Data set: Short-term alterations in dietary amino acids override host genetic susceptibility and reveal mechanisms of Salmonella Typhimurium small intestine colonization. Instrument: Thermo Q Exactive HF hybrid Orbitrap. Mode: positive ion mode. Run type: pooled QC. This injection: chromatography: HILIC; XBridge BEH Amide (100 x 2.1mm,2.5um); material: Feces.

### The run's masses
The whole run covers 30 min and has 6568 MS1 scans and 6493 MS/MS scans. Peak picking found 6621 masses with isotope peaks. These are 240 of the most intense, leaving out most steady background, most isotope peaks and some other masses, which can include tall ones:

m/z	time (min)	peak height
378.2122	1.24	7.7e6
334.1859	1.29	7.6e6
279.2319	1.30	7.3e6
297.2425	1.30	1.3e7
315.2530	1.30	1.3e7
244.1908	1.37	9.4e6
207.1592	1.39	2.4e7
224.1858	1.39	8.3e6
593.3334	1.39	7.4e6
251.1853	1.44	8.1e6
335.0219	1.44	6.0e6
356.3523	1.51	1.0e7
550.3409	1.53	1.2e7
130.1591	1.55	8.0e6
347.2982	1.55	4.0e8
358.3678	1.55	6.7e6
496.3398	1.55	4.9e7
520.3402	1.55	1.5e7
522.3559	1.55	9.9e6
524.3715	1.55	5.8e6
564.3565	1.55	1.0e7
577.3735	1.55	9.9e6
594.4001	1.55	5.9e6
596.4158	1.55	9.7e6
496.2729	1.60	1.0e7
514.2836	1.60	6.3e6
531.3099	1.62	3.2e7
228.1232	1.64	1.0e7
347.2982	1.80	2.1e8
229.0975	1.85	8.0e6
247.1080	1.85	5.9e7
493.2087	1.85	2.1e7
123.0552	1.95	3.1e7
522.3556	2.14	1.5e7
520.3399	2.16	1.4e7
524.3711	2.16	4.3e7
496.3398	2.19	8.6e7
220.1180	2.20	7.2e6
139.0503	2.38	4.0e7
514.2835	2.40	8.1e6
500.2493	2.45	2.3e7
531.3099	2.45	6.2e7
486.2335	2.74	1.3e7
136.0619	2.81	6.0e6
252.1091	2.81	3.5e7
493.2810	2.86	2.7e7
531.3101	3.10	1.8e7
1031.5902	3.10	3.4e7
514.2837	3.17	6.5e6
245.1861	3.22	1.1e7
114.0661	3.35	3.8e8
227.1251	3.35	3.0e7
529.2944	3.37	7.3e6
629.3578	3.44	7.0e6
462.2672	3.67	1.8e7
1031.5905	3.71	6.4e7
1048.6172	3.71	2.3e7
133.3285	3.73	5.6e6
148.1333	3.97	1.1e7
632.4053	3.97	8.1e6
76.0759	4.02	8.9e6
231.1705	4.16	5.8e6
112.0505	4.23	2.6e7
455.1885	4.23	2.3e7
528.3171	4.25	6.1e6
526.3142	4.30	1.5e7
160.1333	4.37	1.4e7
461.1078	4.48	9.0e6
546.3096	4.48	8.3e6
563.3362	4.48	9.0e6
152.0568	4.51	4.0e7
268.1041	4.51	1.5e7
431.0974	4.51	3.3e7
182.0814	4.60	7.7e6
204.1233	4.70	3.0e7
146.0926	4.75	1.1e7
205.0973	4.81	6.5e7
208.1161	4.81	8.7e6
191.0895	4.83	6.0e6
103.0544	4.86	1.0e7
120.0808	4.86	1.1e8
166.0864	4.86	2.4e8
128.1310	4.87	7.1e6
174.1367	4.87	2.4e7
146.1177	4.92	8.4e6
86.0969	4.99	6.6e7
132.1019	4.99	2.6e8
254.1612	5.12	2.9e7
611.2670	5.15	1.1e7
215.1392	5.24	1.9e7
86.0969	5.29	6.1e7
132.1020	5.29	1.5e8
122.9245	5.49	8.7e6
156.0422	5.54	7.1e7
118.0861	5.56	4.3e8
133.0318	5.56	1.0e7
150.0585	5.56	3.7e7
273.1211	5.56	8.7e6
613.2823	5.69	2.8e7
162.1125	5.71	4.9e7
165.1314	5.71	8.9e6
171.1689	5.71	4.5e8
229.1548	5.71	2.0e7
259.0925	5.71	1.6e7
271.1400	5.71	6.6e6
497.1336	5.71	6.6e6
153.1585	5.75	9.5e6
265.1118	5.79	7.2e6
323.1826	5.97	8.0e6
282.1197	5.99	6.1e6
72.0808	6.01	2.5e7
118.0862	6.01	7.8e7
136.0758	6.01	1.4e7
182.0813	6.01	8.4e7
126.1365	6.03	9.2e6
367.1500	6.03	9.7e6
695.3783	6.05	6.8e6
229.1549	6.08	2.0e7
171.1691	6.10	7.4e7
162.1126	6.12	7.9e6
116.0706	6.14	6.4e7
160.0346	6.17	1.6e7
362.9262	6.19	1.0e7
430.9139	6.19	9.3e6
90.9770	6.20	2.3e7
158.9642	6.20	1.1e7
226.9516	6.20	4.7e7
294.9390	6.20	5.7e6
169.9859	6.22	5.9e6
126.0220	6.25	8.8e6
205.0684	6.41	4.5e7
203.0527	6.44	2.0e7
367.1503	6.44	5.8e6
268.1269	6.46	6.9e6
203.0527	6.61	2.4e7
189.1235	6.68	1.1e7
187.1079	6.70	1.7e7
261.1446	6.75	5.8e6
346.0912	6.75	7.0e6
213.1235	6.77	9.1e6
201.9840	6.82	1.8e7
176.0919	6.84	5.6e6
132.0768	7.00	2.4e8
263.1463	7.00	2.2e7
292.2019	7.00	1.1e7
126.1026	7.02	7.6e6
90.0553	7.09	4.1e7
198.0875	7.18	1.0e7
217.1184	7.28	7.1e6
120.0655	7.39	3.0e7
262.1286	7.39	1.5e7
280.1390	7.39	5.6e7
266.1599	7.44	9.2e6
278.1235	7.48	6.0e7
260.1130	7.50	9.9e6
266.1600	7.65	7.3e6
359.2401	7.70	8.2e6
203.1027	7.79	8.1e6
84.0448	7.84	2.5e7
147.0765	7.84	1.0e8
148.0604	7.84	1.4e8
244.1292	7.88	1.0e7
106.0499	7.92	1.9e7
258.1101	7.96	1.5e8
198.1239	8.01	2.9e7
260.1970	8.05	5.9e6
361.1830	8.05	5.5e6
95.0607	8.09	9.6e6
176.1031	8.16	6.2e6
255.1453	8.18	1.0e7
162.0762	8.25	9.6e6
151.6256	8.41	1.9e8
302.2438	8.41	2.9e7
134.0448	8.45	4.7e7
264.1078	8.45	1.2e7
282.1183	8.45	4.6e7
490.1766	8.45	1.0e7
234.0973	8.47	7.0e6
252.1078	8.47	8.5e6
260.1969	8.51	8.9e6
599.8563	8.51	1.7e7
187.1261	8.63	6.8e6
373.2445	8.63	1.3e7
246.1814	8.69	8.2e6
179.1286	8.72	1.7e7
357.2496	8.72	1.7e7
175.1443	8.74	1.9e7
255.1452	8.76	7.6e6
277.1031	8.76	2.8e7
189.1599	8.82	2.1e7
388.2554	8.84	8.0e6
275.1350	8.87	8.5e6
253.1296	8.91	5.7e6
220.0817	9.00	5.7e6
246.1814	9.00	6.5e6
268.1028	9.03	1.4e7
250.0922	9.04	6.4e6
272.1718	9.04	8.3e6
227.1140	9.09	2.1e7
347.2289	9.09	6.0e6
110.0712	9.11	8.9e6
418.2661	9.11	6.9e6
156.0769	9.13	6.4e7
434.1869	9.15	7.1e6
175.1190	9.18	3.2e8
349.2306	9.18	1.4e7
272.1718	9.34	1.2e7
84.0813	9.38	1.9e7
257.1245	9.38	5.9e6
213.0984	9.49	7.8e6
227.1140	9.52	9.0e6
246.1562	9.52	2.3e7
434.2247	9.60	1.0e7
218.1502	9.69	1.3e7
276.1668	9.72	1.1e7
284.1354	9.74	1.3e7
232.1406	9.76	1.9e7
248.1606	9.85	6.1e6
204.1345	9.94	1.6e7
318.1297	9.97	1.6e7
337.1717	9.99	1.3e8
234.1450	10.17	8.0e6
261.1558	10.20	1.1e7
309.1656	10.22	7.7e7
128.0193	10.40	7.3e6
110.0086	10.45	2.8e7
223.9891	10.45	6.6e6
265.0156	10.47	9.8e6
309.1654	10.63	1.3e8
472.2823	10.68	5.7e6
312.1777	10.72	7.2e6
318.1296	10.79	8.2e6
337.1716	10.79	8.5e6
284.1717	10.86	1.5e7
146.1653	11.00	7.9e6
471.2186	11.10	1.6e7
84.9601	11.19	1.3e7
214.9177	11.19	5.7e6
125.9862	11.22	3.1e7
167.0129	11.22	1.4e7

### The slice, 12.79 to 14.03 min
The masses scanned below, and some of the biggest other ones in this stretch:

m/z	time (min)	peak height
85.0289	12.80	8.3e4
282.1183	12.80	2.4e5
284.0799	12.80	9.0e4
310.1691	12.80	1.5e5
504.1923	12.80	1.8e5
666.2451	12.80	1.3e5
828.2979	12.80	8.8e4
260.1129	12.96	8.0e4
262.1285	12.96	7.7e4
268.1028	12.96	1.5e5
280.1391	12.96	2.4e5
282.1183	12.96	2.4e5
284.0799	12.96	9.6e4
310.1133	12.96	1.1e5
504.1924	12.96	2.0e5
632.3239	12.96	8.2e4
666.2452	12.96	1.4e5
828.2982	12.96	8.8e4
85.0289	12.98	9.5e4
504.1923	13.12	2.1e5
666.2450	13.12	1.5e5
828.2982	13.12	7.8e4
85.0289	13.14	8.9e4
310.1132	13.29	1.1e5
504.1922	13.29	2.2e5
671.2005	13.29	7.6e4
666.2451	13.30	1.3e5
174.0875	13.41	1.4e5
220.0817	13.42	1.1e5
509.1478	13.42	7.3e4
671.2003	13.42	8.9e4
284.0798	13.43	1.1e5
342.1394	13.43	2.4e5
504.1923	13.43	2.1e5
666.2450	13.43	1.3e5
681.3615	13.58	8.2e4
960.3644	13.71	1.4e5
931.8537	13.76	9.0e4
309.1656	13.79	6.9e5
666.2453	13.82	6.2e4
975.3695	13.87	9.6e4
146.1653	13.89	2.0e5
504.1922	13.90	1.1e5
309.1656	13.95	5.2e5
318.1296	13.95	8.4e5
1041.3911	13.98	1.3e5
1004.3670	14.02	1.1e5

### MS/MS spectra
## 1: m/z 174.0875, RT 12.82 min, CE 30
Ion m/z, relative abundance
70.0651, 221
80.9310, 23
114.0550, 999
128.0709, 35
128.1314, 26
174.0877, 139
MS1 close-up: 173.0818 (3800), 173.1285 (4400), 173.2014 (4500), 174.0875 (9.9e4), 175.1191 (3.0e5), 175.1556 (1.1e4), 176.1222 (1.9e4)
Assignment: The ion is C6H12N3O3+.
Possible structures for C6H11N3O3 [M+H]+ (probability):
  2-oxoarginine, N=C(N)NCCCC(=O)C(=O)O (0.41)
  not listed (0.59)
Assigned peaks:
  70.0651 C4H8N+
  114.0550 C5H8NO2+ (CH4N2O lost)
  174.0877 C6H12N3O3+ (precursor)

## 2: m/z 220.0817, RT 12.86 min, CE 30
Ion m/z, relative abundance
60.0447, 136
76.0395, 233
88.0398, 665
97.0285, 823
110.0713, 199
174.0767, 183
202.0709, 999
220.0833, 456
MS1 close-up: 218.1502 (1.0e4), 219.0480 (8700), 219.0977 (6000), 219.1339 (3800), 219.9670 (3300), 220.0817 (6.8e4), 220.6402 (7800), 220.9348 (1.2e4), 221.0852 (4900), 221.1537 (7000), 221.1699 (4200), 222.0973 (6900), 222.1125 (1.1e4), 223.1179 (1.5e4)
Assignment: The ion is C8H14NO6+.
Assigned peaks:
  60.0447 C2H6NO+
  76.0395 C2H6NO2+
  88.0398 C3H6NO2+
  97.0285 C5H5O2+
  174.0767 C7H12NO4+ (CH2O2 lost)
  202.0709 C8H12NO5+ (H2O lost)
  220.0833 C8H14NO6+ (precursor)

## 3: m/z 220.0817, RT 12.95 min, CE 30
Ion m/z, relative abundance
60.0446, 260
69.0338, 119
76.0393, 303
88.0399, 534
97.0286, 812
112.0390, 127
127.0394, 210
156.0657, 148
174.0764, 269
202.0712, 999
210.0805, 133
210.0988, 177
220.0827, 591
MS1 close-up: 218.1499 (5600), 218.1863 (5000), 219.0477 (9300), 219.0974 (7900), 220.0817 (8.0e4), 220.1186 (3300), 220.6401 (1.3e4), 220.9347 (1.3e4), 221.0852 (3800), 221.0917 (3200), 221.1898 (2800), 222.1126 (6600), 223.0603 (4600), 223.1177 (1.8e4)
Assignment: The ion is C8H14NO6+. Class: Carboxylic acids and derivatives.
Assigned peaks:
  60.0446 C2H6NO+
  69.0338 C4H5O+
  76.0393 C2H6NO2+
  88.0399 C3H6NO2+
  97.0286 C5H5O2+
  112.0390 C5H6NO2+
  127.0394 C6H7O3+ (C2H7NO3 lost)
  156.0657 C7H10NO3+ (CH2O2 + H2O lost)
  174.0764 C7H12NO4+ (CH2O2 lost)
  202.0712 C8H12NO5+ (H2O lost)
  220.0827 C8H14NO6+ (precursor)

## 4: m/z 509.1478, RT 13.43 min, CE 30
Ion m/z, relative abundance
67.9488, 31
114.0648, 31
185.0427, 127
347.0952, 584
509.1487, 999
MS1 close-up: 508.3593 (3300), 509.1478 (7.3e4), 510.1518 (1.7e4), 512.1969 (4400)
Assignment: Tentative composition C18H30NaO15+.
Possible structures for C18H30O15 [M+Na]+ (probability):
  OCC1OC(OC2C(CO)OC(OC3C4COC(O4)C(O)C3O)C(O)C2O)C(O)C(O)C1O (0.11)
  OCC1OC(CO)(OCC23OCC4OC(CO)(OCC(O2)C(O)C3O)C(O)C4O)C(O)C1O (0.06)
  not listed (0.83)
Assigned peaks:
  185.0427 C6H10NaO5+
  347.0952 C12H20NaO10+
  509.1487 C18H30NaO15+ (precursor)

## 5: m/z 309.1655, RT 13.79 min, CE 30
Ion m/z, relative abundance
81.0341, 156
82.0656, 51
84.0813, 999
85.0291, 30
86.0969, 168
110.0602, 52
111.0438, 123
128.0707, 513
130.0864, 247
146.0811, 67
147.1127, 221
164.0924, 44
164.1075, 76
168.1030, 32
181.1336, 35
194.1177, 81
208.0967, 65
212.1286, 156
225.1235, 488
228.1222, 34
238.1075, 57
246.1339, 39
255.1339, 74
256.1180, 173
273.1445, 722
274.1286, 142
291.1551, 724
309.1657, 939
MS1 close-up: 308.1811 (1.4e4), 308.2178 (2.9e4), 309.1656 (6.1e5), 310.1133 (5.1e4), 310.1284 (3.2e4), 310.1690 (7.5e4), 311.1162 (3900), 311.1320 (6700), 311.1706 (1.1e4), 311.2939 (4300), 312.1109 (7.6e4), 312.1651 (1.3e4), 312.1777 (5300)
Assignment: C12H24N2O7, [M+H]+: fructosyl-lysine or an isomer (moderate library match). NC(CCCCNCC(=O)C(O)C(O)C(O)CO)C(=O)O. (Organic acids and derivatives / Carboxylic acids and derivatives).
Assigned peaks:
  81.0341 C5H5O+
  82.0656 C5H8N+
  84.0813 C5H10N+
  85.0291 C4H5O2+
  86.0969 C5H12N+
  110.0602 C6H8NO+
  111.0438 C6H7O2+
  128.0707 C6H10NO2+
  130.0864 C6H12NO2+
  146.0811 C6H12NO3+
  147.1127 C6H15N2O2+
  164.1075 C10H14NO+
  194.1177 C11H16NO2+
  212.1286 C11H18NO3+
  225.1235 C11H17N2O3+
  255.1339 C12H19N2O4+ (3 H2O lost)
  256.1180 C12H18NO5+ (2 H2O + NH3 lost)
  273.1445 C12H21N2O5+ (2 H2O lost)
  291.1551 C12H23N2O6+ (H2O lost)
  309.1657 C12H25N2O7+ (precursor)

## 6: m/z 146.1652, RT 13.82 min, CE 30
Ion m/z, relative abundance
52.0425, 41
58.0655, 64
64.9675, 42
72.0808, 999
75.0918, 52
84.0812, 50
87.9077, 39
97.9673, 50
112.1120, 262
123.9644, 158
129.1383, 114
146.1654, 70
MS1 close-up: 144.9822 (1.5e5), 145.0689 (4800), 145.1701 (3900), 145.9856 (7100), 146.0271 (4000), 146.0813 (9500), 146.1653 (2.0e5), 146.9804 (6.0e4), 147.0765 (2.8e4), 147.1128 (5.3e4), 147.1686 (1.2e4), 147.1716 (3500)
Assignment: Level 2: spermidine | C7H19N3 | [M+H]+ | C(N)CCNCCCCN. Compound class: Organic nitrogen compounds > Organonitrogen compounds.
Assigned peaks:
  58.0655 C3H8N+ (C4H12N2 lost)
  72.0808 C4H10N+ (C3H10N2 lost)
  75.0918 C3H11N2+ (C4H9N lost)
  129.1383 C7H17N2+ (NH3 lost)
  146.1654 C7H20N3+ (precursor)

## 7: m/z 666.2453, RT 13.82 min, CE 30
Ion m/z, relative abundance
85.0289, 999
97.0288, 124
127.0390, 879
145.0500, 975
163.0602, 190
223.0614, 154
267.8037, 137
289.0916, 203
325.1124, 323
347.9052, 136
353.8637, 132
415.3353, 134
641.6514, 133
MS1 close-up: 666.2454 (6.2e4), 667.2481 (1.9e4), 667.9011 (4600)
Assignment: C24H44NO20+; most likely C24H40O20 as [M+NH4]+. No structure assigned. Class: Organooxygen compounds.
Possible structures for C24H40O20 [M+NH4]+ (probability):
  Cyclotetraglucose, OCC1OC2OCC3OC(OC4C(O)C(CO)OC(OCC5OC(OC(C1O)C2O)C(O)C(O)C5O)C4O)C(O)C(O)C3O (0.07)
  OC1C2COC3OC(COC4OC(COC5OC(COC(O2)C(O)C1O)C(O)C(O)C5O)C(O)C(O)C4O)C(O)C(O)C3O (0.05)
  not listed (0.88)
Assigned peaks:
  85.0289 C4H5O2+
  97.0288 C5H5O2+
  127.0390 C6H7O3+
  145.0500 C6H9O4+
  163.0602 C6H11O5+
  289.0916 C12H17O8+
  325.1124 C12H21O10+

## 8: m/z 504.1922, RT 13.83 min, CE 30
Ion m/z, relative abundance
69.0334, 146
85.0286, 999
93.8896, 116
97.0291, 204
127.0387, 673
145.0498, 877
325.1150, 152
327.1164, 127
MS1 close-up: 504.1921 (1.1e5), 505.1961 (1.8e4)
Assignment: C18H34NO15+; most likely C18H30O15 as [M+NH4]+. No structure assigned.
Assigned peaks:
  69.0334 C4H5O+
  85.0286 C4H5O2+
  97.0291 C5H5O2+
  127.0387 C6H7O3+
  145.0498 C6H9O4+
  325.1150 C15H19NO7+•

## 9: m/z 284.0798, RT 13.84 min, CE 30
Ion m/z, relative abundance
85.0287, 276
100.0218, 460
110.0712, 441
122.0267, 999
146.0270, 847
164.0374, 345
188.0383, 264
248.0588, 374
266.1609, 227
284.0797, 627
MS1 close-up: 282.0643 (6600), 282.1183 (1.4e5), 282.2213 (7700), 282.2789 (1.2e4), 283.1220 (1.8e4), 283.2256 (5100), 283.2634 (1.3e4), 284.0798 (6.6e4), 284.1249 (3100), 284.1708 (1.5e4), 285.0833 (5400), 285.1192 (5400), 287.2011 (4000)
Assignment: C9H18NO7S+; most likely C9H17NO7S as [M+H]+. No structure assigned.
Possible structures for C9H17NO7S [M+H]+ (probability):
  O=C(O)C(CS)NC1OC(CO)C(O)C(O)C1O (0.35)
  O=C(O)C1CSC(C(O)C(O)C(O)C(O)CO)N1 (0.17)
  S-glucosyl-cysteine, NC(CSC1OC(CO)C(O)C(O)C1O)C(=O)O (0.03)
  O=CC(NC(CS)C(=O)O)C(O)C(O)C(O)CO (0.03)
  not listed (0.42)
Assigned peaks:
  85.0287 C4H5O2+
  100.0218 C4H6NS+
  122.0267 C3H8NO2S+
  146.0270 C5H8NO2S+
  164.0374 C5H10NO3S+
  188.0383 C7H10NO3S+
  248.0588 C9H14NO5S+ (2 H2O lost)
  284.0797 C9H18NO7S+ (precursor)

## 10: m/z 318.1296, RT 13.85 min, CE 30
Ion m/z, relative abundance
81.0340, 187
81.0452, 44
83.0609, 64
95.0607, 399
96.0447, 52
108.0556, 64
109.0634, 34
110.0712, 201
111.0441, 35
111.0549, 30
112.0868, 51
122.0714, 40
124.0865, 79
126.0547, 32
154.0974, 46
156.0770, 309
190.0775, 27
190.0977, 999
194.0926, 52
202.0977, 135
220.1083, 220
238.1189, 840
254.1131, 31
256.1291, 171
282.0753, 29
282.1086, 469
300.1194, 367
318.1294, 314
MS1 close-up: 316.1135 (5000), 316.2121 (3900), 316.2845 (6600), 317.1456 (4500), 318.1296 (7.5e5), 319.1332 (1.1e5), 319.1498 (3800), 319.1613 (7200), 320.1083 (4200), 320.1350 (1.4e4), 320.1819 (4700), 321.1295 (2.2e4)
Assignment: C12H20N3O7+; most likely C12H19N3O7 as [M+H]+. No structure assigned. Class: Carboxylic acids and derivatives.
Possible structures for C12H19N3O7 [M+H]+ (probability):
  <small>D</small>-Fructose-<small>L</small>-histidine, O=C(O)C(Cc1cnc[nH]1)NCC(=O)C(O)C(O)C(O)CO (0.20)
  N-(1-Deoxy-1-fructosyl)histidine, O=C(O)C(Cc1c[nH]cn1)NCC1(O)OC(CO)C(O)C1O (0.12)
  O=C(O)C(Cc1cnc[nH]1)NCC1(O)OCC(O)C(O)C1O (0.05)
  not listed (0.63)
Assigned peaks:
  81.0340 C5H5O+
  81.0452 C4H5N2+
  83.0609 C4H7N2+
  95.0607 C5H7N2+
  96.0447 C5H6NO+
  108.0556 C5H6N3+
  110.0712 C5H8N3+
  112.0868 C5H10N3+
  122.0714 C6H8N3+
  124.0865 C6H10N3+
  154.0974 C7H12N3O+
  156.0770 C6H10N3O2+
  190.0977 C10H12N3O+
  194.0926 C9H12N3O2+
  202.0977 C11H12N3O+
  220.1083 C11H14N3O2+
  238.1189 C11H16N3O3+ (CH4O4 lost)
  256.1291 C11H18N3O4+ (CH2O3 lost)
  282.1086 C12H16N3O5+ (2 H2O lost)
  300.1194 C12H18N3O6+ (H2O lost)
  318.1294 C12H20N3O7+ (precursor)

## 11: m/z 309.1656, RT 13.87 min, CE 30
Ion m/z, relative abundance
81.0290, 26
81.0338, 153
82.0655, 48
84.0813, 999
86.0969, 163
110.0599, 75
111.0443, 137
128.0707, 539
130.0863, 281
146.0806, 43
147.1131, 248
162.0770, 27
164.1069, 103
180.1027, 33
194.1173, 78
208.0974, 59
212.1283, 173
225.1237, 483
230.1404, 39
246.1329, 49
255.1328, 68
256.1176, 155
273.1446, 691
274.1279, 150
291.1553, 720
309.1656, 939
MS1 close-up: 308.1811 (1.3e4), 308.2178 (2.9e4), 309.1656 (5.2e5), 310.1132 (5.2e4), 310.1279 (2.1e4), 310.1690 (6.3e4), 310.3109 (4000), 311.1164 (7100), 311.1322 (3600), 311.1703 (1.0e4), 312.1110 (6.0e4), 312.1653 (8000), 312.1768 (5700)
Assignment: C12H24N2O7, [M+H]+: fructosyl-lysine or an isomer (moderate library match). NC(CCCCNCC(=O)C(O)C(O)C(O)CO)C(=O)O. Class: Organic acids and derivatives > Carboxylic acids and derivatives.
Assigned peaks:
  81.0338 C5H5O+
  82.0655 C5H8N+
  84.0813 C5H10N+
  86.0969 C5H12N+
  110.0599 C6H8NO+
  111.0443 C6H7O2+
  128.0707 C6H10NO2+
  130.0863 C6H12NO2+
  146.0806 C6H12NO3+
  147.1131 C6H15N2O2+
  162.0770 C6H12NO4+
  164.1069 C10H14NO+
  180.1027 C10H14NO2+
  194.1173 C11H16NO2+
  212.1283 C11H18NO3+
  225.1237 C11H17N2O3+
  256.1176 C12H18NO5+ (2 H2O + NH3 lost)
  273.1446 C12H21N2O5+ (2 H2O lost)
  291.1553 C12H23N2O6+ (H2O lost)
  309.1656 C12H25N2O7+ (precursor)

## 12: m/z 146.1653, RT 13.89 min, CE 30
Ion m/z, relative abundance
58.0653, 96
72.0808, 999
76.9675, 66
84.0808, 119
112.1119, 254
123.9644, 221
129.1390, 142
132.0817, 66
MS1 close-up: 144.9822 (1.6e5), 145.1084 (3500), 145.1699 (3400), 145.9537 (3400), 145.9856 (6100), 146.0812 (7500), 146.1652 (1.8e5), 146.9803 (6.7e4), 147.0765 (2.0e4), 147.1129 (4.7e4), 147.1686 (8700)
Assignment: Putatively spermidine (C7H19N3, [M+H]+): NCCCCNCCCN. (Organonitrogen compounds).
Assigned peaks:
  58.0653 C3H8N+ (C4H12N2 lost)
  72.0808 C4H10N+ (C3H10N2 lost)
  129.1390 C7H17N2+ (NH3 lost)

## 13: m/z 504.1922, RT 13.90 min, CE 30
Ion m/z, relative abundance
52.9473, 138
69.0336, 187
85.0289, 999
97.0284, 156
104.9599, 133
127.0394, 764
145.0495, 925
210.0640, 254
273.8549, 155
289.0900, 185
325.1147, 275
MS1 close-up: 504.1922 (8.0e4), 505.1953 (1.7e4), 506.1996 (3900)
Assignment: C18H34NO15+; most likely C18H30O15 as [M+NH4]+. No structure assigned.
Assigned peaks:
  69.0336 C4H5O+
  85.0289 C4H5O2+
  97.0284 C5H5O2+
  127.0394 C6H7O3+
  145.0495 C6H9O4+

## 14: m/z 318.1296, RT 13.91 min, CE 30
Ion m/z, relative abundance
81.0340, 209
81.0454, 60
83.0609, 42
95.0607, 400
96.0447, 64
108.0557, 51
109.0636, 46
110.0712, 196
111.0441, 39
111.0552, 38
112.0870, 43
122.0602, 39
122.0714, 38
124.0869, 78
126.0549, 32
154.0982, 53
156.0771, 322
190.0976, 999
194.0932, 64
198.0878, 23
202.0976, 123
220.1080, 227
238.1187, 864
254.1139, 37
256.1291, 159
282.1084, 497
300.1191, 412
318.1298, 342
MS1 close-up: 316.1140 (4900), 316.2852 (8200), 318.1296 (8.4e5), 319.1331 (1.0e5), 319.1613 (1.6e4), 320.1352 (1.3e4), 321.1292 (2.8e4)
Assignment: C12H20N3O7+; most likely C12H19N3O7 as [M+H]+. No structure assigned. Class: Carboxylic acids and derivatives.
Possible structures for C12H19N3O7 [M+H]+ (probability):
  <small>D</small>-Fructose-<small>L</small>-histidine, O=C(O)C(Cc1cnc[nH]1)NCC(=O)C(O)C(O)C(O)CO (0.20)
  N-(1-Deoxy-1-fructosyl)histidine, O=C(O)C(Cc1c[nH]cn1)NCC1(O)OC(CO)C(O)C1O (0.12)
  O=C(O)C(Cc1cnc[nH]1)NCC1(O)OCC(O)C(O)C1O (0.05)
  not listed (0.63)
Assigned peaks:
  81.0340 C5H5O+
  81.0454 C4H5N2+
  83.0609 C4H7N2+
  95.0607 C5H7N2+
  96.0447 C5H6NO+
  108.0557 C5H6N3+
  110.0712 C5H8N3+
  112.0870 C5H10N3+
  124.0869 C6H10N3+
  154.0982 C7H12N3O+
  156.0771 C6H10N3O2+
  190.0976 C10H12N3O+
  194.0932 C9H12N3O2+
  202.0976 C11H12N3O+
  220.1080 C11H14N3O2+
  238.1187 C11H16N3O3+ (CH4O4 lost)
  256.1291 C11H18N3O4+ (CH2O3 lost)
  282.1084 C12H16N3O5+ (2 H2O lost)
  300.1191 C12H18N3O6+ (H2O lost)
  318.1298 C12H20N3O7+ (precursor)

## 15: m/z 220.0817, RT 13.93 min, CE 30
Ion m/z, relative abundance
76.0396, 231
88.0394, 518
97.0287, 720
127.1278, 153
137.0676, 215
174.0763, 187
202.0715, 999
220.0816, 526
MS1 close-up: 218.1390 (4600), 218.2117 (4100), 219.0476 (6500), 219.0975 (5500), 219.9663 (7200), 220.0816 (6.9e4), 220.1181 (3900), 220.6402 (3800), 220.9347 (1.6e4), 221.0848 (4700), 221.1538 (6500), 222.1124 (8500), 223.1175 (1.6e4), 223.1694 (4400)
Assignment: The ion is C8H14NO6+.
Assigned peaks:
  76.0396 C2H6NO2+
  88.0394 C3H6NO2+
  97.0287 C5H5O2+
  174.0763 C7H12NO4+ (CH2O2 lost)
  202.0715 C8H12NO5+ (H2O lost)
  220.0816 C8H14NO6+ (precursor)

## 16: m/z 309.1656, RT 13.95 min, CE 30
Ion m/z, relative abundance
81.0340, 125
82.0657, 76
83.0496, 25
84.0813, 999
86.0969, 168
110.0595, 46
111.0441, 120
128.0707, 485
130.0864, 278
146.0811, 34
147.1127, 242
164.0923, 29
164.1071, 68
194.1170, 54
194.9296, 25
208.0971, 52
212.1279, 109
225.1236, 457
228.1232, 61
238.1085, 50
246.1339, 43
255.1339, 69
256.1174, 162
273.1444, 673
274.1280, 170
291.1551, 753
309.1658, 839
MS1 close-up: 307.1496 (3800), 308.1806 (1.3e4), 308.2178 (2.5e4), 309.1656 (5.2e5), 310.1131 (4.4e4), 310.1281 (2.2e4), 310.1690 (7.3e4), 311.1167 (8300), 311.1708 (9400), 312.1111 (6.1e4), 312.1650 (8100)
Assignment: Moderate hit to fructosyl-lysine, NC(CCCCNCC(=O)C(O)C(O)C(O)CO)C(=O)O; C12H24N2O7 as [M+H]+. The formula is firmer than the structure. Belongs to Organic acids and derivatives / Carboxylic acids and derivatives.
Assigned peaks:
  81.0340 C5H5O+
  82.0657 C5H8N+
  84.0813 C5H10N+
  86.0969 C5H12N+
  110.0595 C6H8NO+
  111.0441 C6H7O2+
  128.0707 C6H10NO2+
  130.0864 C6H12NO2+
  146.0811 C6H12NO3+
  147.1127 C6H15N2O2+
  164.1071 C10H14NO+
  194.1170 C11H16NO2+
  212.1279 C11H18NO3+
  225.1236 C11H17N2O3+
  255.1339 C12H19N2O4+ (3 H2O lost)
  256.1174 C12H18NO5+ (2 H2O + NH3 lost)
  273.1444 C12H21N2O5+ (2 H2O lost)
  291.1551 C12H23N2O6+ (H2O lost)
  309.1658 C12H25N2O7+ (precursor)

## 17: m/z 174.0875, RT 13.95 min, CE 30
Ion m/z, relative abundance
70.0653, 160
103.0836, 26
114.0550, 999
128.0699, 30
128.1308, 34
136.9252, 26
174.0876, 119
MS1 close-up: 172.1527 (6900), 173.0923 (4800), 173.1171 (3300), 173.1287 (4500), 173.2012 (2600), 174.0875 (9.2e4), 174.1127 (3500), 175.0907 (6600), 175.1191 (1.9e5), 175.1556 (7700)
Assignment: The ion is C6H12N3O3+.
Possible structures for C6H11N3O3 [M+H]+ (probability):
  2-oxoarginine, N=C(N)NCCCC(=O)C(=O)O (0.41)
  not listed (0.59)
Assigned peaks:
  70.0653 C4H8N+
  114.0550 C5H8NO2+ (CH4N2O lost)
  174.0876 C6H12N3O3+ (precursor)

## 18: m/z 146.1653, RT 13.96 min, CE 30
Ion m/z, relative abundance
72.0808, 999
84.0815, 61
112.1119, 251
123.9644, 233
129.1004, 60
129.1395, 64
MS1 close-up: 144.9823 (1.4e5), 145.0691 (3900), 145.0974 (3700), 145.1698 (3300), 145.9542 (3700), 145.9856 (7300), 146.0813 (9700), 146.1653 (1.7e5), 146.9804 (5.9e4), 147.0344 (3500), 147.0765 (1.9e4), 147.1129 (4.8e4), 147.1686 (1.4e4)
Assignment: Best structure, with high confidence: spermidine, NCCCCNCCCN (C7H19N3, [M+H]+). Class: Organonitrogen compounds.
Possible structures for C7H19N3 [M+H]+ (probability):
  spermidine, NCCCCNCCCN (0.93)
  not listed (0.07)
Assigned peaks:
  72.0808 C4H10N+ (C3H10N2 lost)
  129.1395 C7H17N2+ (NH3 lost)

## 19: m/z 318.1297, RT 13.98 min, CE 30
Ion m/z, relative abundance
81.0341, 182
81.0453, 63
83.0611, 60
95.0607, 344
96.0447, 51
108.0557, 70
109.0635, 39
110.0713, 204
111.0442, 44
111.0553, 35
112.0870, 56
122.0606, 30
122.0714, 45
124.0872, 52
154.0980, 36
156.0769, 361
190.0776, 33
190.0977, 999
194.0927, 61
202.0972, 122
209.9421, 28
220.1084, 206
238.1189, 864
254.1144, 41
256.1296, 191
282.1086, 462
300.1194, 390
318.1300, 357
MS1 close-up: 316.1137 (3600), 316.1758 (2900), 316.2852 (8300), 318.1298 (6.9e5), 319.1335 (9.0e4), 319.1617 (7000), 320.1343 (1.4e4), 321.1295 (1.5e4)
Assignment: C12H20N3O7+; most likely C12H19N3O7 as [M+H]+. No structure assigned. Class: Carboxylic acids and derivatives.
Possible structures for C12H19N3O7 [M+H]+ (probability):
  <small>D</small>-Fructose-<small>L</small>-histidine, O=C(O)C(Cc1cnc[nH]1)NCC(=O)C(O)C(O)C(O)CO (0.20)
  N-(1-Deoxy-1-fructosyl)histidine, O=C(O)C(Cc1c[nH]cn1)NCC1(O)OC(CO)C(O)C1O (0.12)
  O=C(O)C(Cc1cnc[nH]1)NCC1(O)OCC(O)C(O)C1O (0.05)
  not listed (0.63)
Assigned peaks:
  81.0341 C5H5O+
  81.0453 C4H5N2+
  83.0611 C4H7N2+
  95.0607 C5H7N2+
  96.0447 C5H6NO+
  108.0557 C5H6N3+
  110.0713 C5H8N3+
  111.0442 C6H7O2+
  112.0870 C5H10N3+
  122.0714 C6H8N3+
  124.0872 C6H10N3+
  156.0769 C6H10N3O2+
  190.0977 C10H12N3O+
  194.0927 C9H12N3O2+
  202.0972 C11H12N3O+
  220.1084 C11H14N3O2+
  238.1189 C11H16N3O3+ (CH4O4 lost)
  254.1144 C11H16N3O4+ (CH2O2 + H2O lost)
  256.1296 C11H18N3O4+ (CH2O3 lost)
  282.1086 C12H16N3O5+ (2 H2O lost)
  300.1194 C12H18N3O6+ (H2O lost)
  318.1300 C12H20N3O7+ (precursor)

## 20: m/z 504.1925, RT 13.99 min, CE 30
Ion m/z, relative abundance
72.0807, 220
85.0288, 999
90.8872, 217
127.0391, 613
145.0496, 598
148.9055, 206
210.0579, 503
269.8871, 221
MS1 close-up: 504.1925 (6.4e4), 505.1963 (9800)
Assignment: The ion is C18H34NO15+.
Assigned peaks:
  85.0288 C4H5O2+
  127.0391 C6H7O3+
  145.0496 C6H9O4+

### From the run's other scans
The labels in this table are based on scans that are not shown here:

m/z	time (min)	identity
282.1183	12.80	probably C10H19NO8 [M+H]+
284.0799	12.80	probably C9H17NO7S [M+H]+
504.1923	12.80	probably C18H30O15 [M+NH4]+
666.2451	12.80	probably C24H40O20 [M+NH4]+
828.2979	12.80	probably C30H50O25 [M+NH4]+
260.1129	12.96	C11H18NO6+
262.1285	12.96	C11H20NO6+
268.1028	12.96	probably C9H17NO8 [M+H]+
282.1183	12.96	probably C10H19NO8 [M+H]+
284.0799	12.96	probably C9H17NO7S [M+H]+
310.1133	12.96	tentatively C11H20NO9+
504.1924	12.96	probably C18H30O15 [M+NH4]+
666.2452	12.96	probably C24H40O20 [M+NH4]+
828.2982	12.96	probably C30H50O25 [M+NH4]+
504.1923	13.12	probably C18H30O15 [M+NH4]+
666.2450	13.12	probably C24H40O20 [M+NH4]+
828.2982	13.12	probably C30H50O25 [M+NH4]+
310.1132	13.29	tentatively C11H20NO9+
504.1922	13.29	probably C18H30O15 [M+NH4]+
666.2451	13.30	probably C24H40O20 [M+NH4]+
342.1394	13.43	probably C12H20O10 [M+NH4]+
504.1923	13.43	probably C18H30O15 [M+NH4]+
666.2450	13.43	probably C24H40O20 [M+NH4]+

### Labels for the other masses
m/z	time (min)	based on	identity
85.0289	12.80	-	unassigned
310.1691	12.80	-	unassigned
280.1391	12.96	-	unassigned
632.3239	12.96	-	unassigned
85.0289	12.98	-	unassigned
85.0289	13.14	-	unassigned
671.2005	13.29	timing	probably [M+Na]+ of the molecule that gives 666.2451 (C24H40O20)
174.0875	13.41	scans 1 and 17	C6H12N3O3+
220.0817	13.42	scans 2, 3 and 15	C8H14NO6+
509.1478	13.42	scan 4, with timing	probably [M+Na]+ of the molecule that gives 504.1923 (C18H30O15)
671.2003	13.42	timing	probably [M+Na]+ of the molecule that gives 666.2450 (C24H40O20)
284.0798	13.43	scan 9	probably C9H17NO7S [M+H]+
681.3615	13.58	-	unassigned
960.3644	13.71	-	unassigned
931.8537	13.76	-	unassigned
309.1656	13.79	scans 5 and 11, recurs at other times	tentatively fructosyl-lysine or an isomer, C12H24N2O7 [M+H]+ (perhaps background, or a peak's tail)
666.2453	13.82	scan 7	probably C24H40O20 [M+NH4]+
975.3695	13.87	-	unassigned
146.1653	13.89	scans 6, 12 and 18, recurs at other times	putatively spermidine, C7H19N3 [M+H]+ (perhaps background, or a peak's tail)
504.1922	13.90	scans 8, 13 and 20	probably C18H30O15 [M+NH4]+
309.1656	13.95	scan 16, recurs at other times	tentatively fructosyl-lysine or an isomer, C12H24N2O7 [M+H]+ (perhaps background, or a peak's tail)
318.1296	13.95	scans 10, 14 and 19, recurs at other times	probably C12H19N3O7 [M+H]+ (perhaps background, or a peak's tail)
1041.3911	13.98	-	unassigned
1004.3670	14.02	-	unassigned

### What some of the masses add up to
- At 13.30 min, 2 masses probably come from one molecule, C24H40O20: 666.2451 [M+NH4]+ and 671.2005 [M+Na]+.
- At 13.43 min, 2 masses probably come from one molecule, C18H30O15: 504.1923 [M+NH4]+ and 509.1478 [M+Na]+.
- At 13.43 min, 2 masses probably come from one molecule, C24H40O20: 666.2450 [M+NH4]+ and 671.2003 [M+Na]+.